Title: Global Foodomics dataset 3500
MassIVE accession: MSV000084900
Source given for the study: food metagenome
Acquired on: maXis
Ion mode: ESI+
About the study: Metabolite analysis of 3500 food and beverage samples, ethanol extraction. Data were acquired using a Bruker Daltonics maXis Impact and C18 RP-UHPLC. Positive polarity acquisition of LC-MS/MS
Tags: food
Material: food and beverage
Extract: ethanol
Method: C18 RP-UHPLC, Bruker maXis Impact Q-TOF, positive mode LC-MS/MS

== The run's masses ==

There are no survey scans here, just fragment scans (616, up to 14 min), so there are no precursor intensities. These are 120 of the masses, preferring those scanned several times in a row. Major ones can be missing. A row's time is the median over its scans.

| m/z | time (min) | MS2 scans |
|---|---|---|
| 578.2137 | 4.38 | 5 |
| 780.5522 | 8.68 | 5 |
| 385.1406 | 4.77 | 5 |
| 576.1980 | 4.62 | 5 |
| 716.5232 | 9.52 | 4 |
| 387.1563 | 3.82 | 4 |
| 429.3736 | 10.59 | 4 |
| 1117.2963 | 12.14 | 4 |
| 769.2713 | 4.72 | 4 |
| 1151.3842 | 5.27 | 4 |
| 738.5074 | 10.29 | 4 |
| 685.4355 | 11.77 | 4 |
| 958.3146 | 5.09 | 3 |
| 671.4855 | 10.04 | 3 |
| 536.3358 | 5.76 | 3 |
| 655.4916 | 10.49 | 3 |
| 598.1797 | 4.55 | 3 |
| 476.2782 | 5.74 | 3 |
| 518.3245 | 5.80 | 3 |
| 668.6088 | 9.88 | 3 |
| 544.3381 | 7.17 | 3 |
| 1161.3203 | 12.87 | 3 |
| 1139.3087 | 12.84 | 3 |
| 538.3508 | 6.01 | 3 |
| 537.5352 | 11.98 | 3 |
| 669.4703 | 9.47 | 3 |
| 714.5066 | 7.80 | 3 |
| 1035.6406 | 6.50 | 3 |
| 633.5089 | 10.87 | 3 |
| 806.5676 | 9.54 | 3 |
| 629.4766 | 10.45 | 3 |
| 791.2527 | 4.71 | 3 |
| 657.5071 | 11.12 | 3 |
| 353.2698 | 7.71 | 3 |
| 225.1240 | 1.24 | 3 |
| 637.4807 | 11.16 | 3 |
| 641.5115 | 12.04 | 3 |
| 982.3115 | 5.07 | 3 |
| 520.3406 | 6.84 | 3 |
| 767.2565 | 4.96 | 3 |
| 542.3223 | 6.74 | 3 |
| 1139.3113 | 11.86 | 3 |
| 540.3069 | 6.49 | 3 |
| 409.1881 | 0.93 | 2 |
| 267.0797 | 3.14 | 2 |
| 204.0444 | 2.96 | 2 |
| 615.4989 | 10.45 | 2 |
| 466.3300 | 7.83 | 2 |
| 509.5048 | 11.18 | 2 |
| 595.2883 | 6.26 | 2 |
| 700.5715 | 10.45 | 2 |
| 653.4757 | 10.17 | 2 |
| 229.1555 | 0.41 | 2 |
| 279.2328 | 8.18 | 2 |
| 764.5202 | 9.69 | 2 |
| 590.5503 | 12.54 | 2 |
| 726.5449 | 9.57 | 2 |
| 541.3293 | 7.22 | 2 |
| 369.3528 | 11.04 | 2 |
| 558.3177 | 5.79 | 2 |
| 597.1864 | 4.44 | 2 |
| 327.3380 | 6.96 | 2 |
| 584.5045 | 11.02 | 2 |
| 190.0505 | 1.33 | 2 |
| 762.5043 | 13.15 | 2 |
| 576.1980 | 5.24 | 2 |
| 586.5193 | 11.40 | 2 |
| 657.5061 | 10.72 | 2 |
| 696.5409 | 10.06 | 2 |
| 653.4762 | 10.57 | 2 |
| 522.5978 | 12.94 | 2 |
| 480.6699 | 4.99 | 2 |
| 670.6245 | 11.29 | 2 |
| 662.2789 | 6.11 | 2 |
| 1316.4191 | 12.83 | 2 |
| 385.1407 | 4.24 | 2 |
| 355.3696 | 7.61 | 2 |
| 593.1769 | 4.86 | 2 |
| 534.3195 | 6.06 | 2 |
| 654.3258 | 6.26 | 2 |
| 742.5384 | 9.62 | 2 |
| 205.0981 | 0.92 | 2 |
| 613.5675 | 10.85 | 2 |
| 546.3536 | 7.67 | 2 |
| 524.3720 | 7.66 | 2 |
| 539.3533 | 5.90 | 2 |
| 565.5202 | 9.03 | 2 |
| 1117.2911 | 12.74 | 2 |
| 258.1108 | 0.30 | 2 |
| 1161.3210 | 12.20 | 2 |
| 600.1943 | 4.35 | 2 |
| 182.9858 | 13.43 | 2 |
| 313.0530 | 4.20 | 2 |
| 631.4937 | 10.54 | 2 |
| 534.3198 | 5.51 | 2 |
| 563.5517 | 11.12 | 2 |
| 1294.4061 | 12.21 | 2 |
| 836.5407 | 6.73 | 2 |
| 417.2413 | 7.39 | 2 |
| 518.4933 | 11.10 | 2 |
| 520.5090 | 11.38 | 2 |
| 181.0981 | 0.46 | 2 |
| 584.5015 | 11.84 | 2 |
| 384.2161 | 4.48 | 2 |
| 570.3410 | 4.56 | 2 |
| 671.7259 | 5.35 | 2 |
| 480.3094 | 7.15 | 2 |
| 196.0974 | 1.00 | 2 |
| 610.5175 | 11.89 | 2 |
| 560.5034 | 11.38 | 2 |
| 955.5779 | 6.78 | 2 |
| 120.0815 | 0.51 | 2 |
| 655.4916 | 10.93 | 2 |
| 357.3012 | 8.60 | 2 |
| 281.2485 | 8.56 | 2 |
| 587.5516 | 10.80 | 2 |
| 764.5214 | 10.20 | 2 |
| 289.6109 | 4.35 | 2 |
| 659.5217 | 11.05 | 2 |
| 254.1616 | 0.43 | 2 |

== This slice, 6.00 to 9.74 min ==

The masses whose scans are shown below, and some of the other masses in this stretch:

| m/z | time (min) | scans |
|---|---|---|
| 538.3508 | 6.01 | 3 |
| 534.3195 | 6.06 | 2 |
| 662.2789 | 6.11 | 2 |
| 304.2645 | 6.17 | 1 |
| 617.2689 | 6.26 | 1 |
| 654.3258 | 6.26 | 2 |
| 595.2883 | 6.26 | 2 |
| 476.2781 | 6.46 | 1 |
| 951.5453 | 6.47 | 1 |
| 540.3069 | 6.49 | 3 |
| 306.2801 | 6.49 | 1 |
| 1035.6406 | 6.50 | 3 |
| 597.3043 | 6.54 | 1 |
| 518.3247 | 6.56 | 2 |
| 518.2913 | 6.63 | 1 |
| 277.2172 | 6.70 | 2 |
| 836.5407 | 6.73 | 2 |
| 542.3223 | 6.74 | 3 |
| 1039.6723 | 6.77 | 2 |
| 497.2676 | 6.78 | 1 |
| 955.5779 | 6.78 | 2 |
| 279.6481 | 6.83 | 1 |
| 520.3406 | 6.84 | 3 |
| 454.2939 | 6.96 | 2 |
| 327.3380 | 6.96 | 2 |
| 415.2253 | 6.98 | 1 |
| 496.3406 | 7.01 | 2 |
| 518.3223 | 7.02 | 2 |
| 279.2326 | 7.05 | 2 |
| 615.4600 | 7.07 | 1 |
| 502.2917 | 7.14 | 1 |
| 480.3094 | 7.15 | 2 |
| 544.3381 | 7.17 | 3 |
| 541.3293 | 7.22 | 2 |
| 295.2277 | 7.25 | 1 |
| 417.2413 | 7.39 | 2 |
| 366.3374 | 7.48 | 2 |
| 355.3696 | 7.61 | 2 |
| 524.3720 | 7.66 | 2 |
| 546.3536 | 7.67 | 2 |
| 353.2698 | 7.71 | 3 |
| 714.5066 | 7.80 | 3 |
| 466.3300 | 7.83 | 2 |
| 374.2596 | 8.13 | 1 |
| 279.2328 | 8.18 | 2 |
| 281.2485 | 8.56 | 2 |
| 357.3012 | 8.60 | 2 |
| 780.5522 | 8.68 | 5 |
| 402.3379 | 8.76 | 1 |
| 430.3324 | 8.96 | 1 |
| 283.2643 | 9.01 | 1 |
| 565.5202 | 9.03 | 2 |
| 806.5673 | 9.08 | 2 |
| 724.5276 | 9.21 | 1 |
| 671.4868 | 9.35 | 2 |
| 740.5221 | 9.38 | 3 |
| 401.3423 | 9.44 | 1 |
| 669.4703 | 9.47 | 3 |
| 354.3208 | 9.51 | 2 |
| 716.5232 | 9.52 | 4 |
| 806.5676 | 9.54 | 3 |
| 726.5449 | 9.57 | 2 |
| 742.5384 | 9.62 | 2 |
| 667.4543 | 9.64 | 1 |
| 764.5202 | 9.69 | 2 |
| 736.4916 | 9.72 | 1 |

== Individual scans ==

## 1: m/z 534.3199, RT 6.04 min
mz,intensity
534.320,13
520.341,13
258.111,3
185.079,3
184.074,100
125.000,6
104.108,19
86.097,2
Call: Tentative composition C26H49NO8P+. Estimated probability 0.58. Class: Glycerophospholipids.
Peak assignments: 104.108 C5H14NO+ | 125.000 C2H6O4P+ | 184.074 C5H15NO4P+ | 534.320 C26H49NO8P+ precursor

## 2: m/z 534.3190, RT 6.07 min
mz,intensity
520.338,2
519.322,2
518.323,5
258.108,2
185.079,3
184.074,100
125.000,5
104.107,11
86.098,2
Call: Tentatively the lipid PC 18:2 (C26H48NO8P, [M+H]+). Estimated probability 0.63.
Peak assignments: 104.107 C5H14NO+ | 125.000 C2H6O4P+ | 184.074 C5H15NO4P+

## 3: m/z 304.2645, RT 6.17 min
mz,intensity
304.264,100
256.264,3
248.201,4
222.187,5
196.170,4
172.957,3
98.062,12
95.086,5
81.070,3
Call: Precursor loses C4H8 to 248.201. Fragments with one fitting formula: 95.086 C7H11+, 81.070 C6H9+. No formula scored well. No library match.

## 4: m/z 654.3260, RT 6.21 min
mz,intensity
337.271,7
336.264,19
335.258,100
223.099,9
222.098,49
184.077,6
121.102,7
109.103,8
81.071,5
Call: Fragments with one fitting formula: 121.102 C9H13+, 81.071 C6H9+. No formula scored well. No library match.

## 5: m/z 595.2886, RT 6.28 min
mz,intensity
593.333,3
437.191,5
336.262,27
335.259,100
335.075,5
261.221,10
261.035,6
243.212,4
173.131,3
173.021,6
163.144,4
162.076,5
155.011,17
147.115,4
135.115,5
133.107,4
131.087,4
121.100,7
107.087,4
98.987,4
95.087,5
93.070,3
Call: Probably LPI 18:3, C27H47O12P, as [M+H]+. Estimated probability 0.76.
Peak assignments: 95.087 C7H11+ | 155.011 C3H8O5P+ | 173.021 C3H10O6P+ | 261.221 C18H29O+ | 335.075 C9H20O11P+ | 335.259 C21H35O3+

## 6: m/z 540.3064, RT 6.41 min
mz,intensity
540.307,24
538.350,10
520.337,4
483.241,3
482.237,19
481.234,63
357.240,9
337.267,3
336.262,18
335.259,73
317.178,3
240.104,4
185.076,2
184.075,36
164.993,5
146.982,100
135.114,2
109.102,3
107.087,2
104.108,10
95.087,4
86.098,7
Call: Tentatively the lipid LPC 18:3 (C26H48NO7P, [M+Na]+). Estimated probability 0.60.
Peak assignments: 95.087 C7H11+ | 104.108 C5H14NO+ | 146.982 C2H5NaO4P+ | 164.993 C2H7NaO5P+ | 240.104 C15H14NO2+ | 481.234 C23H39NaO7P+ (C3H9N lost) | 540.307 C26H48NNaO7P+ precursor

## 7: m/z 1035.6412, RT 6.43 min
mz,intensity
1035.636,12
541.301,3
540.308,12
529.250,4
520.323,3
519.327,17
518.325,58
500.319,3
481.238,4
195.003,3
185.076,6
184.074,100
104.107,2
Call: Elutes with scan 6, and together they fit one molecule, C26H48NO7P, as [M+Na]+ there and [2M+H]+ here. Probably LPC 18:3, C26H48NO7P, as [2M+H]+. This ion alone may not settle the call. Estimated probability 0.83.
Peak assignments: 184.074 C5H15NO4P+ | 518.325 C26H49NO7P+ | 1035.636 C52H97N2O14P2+ precursor

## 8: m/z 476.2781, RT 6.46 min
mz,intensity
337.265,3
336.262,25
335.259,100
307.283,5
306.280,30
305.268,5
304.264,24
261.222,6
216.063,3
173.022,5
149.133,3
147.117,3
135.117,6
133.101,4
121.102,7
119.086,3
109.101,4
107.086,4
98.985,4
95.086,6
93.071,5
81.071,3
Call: LPE 18:3, C23H42NO7P, [M+H]+; lysophosphatidylethanolamine by its class-specific fragments.
Peak assignments: 93.071 C7H9+ | 95.086 C7H11+ | 98.985 H4O4P+ | 107.086 C8H11+ | 109.101 C8H13+ | 121.102 C9H13+ | 133.101 C10H13+ | 135.117 C10H15+ | 173.022 C3H10O6P+ | 261.222 C18H29O+ | 304.264 C20H34NO+ | 306.280 C20H36NO+ | 335.259 C21H35O3+

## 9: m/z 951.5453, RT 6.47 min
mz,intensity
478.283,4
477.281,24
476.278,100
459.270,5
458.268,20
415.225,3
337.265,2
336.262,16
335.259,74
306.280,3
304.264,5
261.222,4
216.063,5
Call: Elutes with scan 8, and together they fit one molecule, C23H42NO7P, as [M+H]+ there and [2M+H]+ here. Probably LPE 18:3, C23H42NO7P, as [2M+H]+. This ion alone may not settle the call. Estimated probability 0.72.
Peak assignments: 216.063 C5H15NO6P+ | 261.222 C18H29O+ | 304.264 C20H34NO+ | 335.259 C21H35O3+ | 458.268 C23H41NO6P+

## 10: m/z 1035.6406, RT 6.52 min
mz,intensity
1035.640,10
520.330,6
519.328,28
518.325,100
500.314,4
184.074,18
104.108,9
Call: Appears at about the same time as scan 6, and the two masses fit one molecule, C26H48NO7P, as [M+Na]+ there and [2M+H]+ here. So this ion is probably C52H97N2O14P2+.
Peak assignments: 104.108 C5H14NO+ | 184.074 C5H15NO4P+ | 500.314 C26H47NO6P+ | 518.325 C26H49NO7P+ | 1035.640 C52H97N2O14P2+ precursor

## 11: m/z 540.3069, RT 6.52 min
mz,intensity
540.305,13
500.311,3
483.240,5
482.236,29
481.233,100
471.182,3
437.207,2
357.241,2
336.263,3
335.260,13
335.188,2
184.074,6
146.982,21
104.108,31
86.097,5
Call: Comes out with scan 7, and the two masses fit one molecule, C26H48NO7P, as [2M+H]+ there and [M+Na]+ here. The ion is then C26H48NNaO7P+.
Peak assignments: 86.097 C5H12N+ | 104.108 C5H14NO+ | 146.982 C2H5NaO4P+ | 335.260 C21H35O3+ | 481.233 C23H39NaO7P+ (C3H9N lost) | 540.305 C26H48NNaO7P+ precursor

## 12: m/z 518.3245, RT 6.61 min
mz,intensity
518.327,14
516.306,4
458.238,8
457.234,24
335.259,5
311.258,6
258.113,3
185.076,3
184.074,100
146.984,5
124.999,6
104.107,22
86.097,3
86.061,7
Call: Comes out with scan 7, and the two masses fit one molecule, C26H48NO7P, as [2M+H]+ there and [M+H]+ here. Probably LPC 18:3, C26H48NO7P, as [M+H]+. Estimated probability 0.75.
Peak assignments: 86.061 C4H8NO+ | 104.107 C5H14NO+ | 184.074 C5H15NO4P+ | 311.258 C19H35O3+ | 335.259 C21H35O3+ | 518.327 C26H49NO7P+ precursor

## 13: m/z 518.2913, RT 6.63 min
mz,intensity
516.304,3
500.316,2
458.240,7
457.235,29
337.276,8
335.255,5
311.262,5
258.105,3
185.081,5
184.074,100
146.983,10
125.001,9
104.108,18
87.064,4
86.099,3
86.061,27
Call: Fragments with one fitting formula: 104.108 C5H14NO+, 86.061 C4H8NO+. Commonly read as 104.108 (choline), though other structures fit. No formula scored well. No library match.

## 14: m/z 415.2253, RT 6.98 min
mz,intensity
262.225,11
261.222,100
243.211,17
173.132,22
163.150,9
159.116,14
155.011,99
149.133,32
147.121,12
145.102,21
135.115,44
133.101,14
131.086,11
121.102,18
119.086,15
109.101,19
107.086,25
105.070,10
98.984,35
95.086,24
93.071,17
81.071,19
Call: Fragments with one fitting formula: 149.133 C11H17+, 145.102 C11H13+, 131.086 C10H11+, 121.102 C9H13+, 119.086 C9H11+, 109.101 C8H13+, 107.086 C8H11+, 105.070 C8H9+, 95.086 C7H11+, 93.071 C7H9+, 81.071 C6H9+. No formula scored well. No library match.

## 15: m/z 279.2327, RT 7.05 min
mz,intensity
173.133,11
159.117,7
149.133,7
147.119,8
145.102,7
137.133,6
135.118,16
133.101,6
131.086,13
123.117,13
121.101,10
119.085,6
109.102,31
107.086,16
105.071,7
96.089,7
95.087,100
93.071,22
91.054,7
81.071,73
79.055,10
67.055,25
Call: [M+H]+ of FA 18:3, C18H30O2; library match, given at the level the spectrum supports. Double-bond position and branching are not determined. (fatty acid).
Peak assignments: 67.055 C5H7+ | 79.055 C6H7+ | 81.071 C6H9+ | 91.054 C7H7+ | 93.071 C7H9+ | 95.087 C7H11+ | 105.071 C8H9+ | 107.086 C8H11+ | 109.102 C8H13+ | 119.085 C9H11+ | 121.101 C9H13+ | 123.117 C9H15+ | 131.086 C10H11+ | 135.118 C10H15+ | 137.133 C10H17+ | 145.102 C11H13+ | 149.133 C11H17+

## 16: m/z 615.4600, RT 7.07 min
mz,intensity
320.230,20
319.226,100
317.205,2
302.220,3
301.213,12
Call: Composition C36H64NaO6+; not identified further. Estimated probability 0.96. Class: Fatty Acyls.
Peak assignments: 319.226 C18H32NaO3+

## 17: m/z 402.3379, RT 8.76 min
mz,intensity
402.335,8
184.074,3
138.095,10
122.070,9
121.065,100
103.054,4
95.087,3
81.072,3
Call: Composition C26H44NO2+; not identified further. Estimated probability 1.00. Class: Phenols.
Peak assignments: 103.054 C8H7+ | 121.065 C8H9O+ | 402.335 C26H44NO2+ precursor

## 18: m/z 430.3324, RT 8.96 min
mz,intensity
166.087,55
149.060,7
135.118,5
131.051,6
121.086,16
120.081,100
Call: Likely formula C27H43NO3 ([M+H]+, ion C27H44NO3+). Estimated probability 1.00. Class: Carboxylic acids and derivatives.
Peak assignments: 120.081 C8H10N+ | 135.118 C10H15+ | 149.060 C9H9O2+ | 166.087 C9H12NO2+

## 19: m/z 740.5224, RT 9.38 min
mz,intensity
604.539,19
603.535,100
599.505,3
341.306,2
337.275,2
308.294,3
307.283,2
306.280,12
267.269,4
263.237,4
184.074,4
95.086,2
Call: Tentative composition C41H75NO8P+. Estimated probability 0.84. Class: Glycerophospholipids.
Peak assignments: 184.074 C5H15NO4P+ | 263.237 C18H31O+ | 306.280 C20H36NO+ | 603.535 C39H71O4+

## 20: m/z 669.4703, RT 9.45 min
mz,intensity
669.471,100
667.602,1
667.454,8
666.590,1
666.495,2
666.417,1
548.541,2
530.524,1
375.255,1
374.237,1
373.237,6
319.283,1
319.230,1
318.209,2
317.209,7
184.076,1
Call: Candidate ion formulas, none certain: C36H65N2O9+, score 0.18. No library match.

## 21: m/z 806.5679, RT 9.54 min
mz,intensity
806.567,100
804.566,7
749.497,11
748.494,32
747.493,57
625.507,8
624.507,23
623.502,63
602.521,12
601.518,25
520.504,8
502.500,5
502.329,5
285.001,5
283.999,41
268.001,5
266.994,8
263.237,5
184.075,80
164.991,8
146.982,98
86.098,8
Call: Tentative composition C44H82NNaO8P+. Estimated probability 0.74. Class: Glycerophospholipids.
Peak assignments: 86.098 C5H12N+ | 146.982 C2H5NaO4P+ | 502.329 C24H50NNaO6P+ | 601.518 C37H70NaO4+ | 748.494 C40H72NNaO8P+ (C4H10 lost) | 806.567 C44H82NNaO8P+ precursor

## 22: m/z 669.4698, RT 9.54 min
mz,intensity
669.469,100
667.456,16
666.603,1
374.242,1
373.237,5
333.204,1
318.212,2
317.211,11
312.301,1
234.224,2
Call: Candidate ion formulas, none certain: C36H65N2O9+, score 0.18. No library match.

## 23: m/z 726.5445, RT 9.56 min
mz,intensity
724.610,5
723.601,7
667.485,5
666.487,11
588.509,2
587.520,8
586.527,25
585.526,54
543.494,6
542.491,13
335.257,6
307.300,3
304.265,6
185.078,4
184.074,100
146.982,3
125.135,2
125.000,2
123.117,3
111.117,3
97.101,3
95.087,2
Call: Tentative composition C41H77NO7P+. Estimated probability 0.76. Class: Glycerophospholipids.
Peak assignments: 184.074 C5H15NO4P+ | 304.265 C20H34NO+ | 585.526 C39H69O3+ | 587.520 C35H72O4P+ | 666.487 C38H69NO6P+ (C3H8O lost)

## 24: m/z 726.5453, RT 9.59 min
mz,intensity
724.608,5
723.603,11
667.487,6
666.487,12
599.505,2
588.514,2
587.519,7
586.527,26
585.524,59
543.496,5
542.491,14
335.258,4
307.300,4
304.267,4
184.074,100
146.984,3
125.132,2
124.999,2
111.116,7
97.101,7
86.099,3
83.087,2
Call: Tentative composition C41H77NO7P+. Estimated probability 0.76. Class: Glycerophospholipids.
Peak assignments: 97.101 C7H13+ | 184.074 C5H15NO4P+ | 307.300 C21H39O+ | 335.258 C21H35O3+ | 585.524 C39H69O3+ | 587.519 C35H72O4P+ | 666.487 C38H69NO6P+ (C3H8O lost)

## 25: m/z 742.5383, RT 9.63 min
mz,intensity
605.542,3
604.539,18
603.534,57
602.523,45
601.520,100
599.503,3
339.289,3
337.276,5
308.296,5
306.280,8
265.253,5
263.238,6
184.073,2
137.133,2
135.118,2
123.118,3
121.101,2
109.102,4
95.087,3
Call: Fragments are those of a phosphatidylethanolamine. Mass fits PE 36:3, C41H76NO8P, as [M+H]+.
Peak assignments: 263.238 C18H31O+ | 265.253 C18H33O+ | 306.280 C20H36NO+ | 308.296 C20H38NO+ | 337.276 C21H37O3+ | 601.520 C39H69O4+

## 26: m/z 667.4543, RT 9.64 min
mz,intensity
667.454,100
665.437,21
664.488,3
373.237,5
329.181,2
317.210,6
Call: Tentative composition C39H64NaO7+. A better scan would help confirm this.

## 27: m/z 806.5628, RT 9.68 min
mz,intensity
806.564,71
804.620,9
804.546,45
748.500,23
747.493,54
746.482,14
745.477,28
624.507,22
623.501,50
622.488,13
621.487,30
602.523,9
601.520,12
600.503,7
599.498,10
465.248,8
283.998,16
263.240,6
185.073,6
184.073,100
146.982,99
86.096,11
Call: Precursor loses C3H9N to 747.493. Fragments with one fitting formula: 86.096 C5H12N+. No formula scored well. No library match.

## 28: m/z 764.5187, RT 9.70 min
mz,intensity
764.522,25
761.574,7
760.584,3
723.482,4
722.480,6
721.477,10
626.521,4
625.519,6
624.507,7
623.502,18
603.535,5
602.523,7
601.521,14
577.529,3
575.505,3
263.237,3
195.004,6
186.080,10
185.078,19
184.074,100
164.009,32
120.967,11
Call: Comes out with scan 25, and the two masses fit one molecule, C41H76NO8P, as [M+H]+ there and [M+Na]+ here. That would make the ion C41H76NNaO8P+.
Peak assignments: 164.009 C2H8NNaO4P+ | 195.004 C3H9NaO6P+ | 623.502 C39H68NaO4+ | 721.477 C39H71NaO8P+ (C2H5N lost) | 722.480 C38H70NNaO8P+ (C3H6 lost) | 764.522 C41H76NNaO8P+ precursor

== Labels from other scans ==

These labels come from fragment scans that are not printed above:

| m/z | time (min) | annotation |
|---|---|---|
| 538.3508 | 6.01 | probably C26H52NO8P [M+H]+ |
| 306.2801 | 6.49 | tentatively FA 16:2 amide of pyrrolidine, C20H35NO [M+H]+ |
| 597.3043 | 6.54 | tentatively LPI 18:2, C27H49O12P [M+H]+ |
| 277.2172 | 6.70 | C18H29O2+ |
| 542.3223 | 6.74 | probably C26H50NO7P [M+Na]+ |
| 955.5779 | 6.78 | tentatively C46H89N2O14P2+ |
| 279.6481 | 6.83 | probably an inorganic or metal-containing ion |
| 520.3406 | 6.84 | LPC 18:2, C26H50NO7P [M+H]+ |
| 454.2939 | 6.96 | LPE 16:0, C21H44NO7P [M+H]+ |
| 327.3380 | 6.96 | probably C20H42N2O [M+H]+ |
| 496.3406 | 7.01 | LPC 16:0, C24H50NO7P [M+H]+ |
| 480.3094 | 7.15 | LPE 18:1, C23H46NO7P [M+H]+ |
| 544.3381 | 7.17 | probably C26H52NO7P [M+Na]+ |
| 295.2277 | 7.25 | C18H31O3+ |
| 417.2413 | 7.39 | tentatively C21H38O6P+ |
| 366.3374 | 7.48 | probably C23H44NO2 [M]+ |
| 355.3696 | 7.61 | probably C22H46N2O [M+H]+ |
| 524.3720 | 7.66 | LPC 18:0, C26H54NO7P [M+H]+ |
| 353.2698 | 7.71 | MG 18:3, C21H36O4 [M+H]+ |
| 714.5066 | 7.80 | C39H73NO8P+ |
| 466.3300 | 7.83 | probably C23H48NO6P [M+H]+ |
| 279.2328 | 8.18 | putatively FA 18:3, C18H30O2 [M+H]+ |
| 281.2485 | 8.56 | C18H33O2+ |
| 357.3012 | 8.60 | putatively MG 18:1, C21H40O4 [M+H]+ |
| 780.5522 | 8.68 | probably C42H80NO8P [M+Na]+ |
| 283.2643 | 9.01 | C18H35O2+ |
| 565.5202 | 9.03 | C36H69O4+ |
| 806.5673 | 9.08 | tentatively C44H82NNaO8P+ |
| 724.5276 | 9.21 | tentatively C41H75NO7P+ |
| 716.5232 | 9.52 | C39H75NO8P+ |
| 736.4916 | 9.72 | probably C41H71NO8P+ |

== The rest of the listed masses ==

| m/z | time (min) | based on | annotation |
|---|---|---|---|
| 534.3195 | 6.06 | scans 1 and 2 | tentatively PC 18:2, C26H48NO8P [M+H]+ |
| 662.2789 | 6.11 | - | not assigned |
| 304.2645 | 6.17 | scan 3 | not assigned |
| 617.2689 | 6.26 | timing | probably [M+Na]+ of the molecule that gives 595.2883 (likely LPI 18:3) |
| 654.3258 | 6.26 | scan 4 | not assigned |
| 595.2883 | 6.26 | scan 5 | likely LPI 18:3, C27H47O12P [M+H]+ |
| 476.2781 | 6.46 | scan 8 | LPE 18:3, C23H42NO7P [M+H]+ |
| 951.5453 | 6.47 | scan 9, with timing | probably [2M+H]+ of the molecule that gives 476.2781 (LPE 18:3) |
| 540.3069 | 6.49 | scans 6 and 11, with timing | probably [M+Na]+ of the molecule that gives 518.3247 (likely LPC 18:3) |
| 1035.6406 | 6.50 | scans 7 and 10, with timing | probably [2M+H]+ of the molecule that gives 518.3247 (likely LPC 18:3) |
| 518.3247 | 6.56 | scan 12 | likely LPC 18:3, C26H48NO7P [M+H]+ |
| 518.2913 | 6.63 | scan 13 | not assigned |
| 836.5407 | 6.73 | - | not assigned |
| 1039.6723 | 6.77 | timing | probably [2M+H]+ of the molecule that gives 520.3406 (LPC 18:2) |
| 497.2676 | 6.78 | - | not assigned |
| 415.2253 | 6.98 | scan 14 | not assigned |
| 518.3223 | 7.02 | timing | probably [M+Na]+ of the molecule that gives 496.3406 (LPC 16:0) |
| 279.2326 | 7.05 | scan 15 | putatively FA 18:3, C18H30O2 [M+H]+ |
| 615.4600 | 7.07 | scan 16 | C36H64NaO6+ |
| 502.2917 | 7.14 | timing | probably [M+Na]+ of the molecule that gives 480.3094 (LPE 18:1) |
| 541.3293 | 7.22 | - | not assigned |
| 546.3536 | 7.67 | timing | probably [M+Na]+ of the molecule that gives 524.3720 (LPC 18:0) |
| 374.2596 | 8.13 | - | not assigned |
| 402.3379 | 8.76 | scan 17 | C26H44NO2+ |
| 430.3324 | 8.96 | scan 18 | probably C27H43NO3 [M+H]+ |
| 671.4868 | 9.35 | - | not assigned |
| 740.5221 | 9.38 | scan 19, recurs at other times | tentatively C41H75NO8P+ (perhaps background, or a peak's tail) |
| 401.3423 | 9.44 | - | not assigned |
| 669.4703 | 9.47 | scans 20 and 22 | not assigned |
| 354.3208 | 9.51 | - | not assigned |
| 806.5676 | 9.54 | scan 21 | tentatively C44H82NNaO8P+ |
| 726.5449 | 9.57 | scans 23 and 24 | tentatively C41H77NO7P+ |
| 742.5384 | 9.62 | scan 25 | PE 36:3, C41H76NO8P [M+H]+ |
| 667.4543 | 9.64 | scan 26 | tentatively C39H64NaO7+ |
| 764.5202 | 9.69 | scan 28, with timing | probably [M+Na]+ of the molecule that gives 742.5384 (PE 36:3) |

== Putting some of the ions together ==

- At 6.26 min, 2 masses probably come from one molecule, likely LPI 18:3 (C27H47O12P): 595.2883 [M+H]+ and 617.2689 [M+Na]+.
- At 6.46 min, 2 masses probably come from one molecule, LPE 18:3 (C23H42NO7P): 476.2781 [M+H]+ and 951.5453 [2M+H]+.
- At 6.56 min, 3 masses probably come from one molecule, likely LPC 18:3 (C26H48NO7P): 518.3247 [M+H]+, 540.3069 [M+Na]+ and 1035.6406 [2M+H]+.
- At 6.84 min, 2 masses probably come from one molecule, LPC 18:2 (C26H50NO7P): 520.3406 [M+H]+ and 1039.6723 [2M+H]+.
- At 7.01 min, 2 masses probably come from one molecule, LPC 16:0 (C24H50NO7P): 496.3406 [M+H]+ and 518.3223 [M+Na]+.
- At 7.15 min, 2 masses probably come from one molecule, LPE 18:1 (C23H46NO7P): 480.3094 [M+H]+ and 502.2917 [M+Na]+.
- At 7.66 min, 2 masses probably come from one molecule, LPC 18:0 (C26H54NO7P): 524.3720 [M+H]+ and 546.3536 [M+Na]+.
- At 9.62 min, 2 masses probably come from one molecule, PE 36:3 (C41H76NO8P): 742.5384 [M+H]+ and 764.5202 [M+Na]+.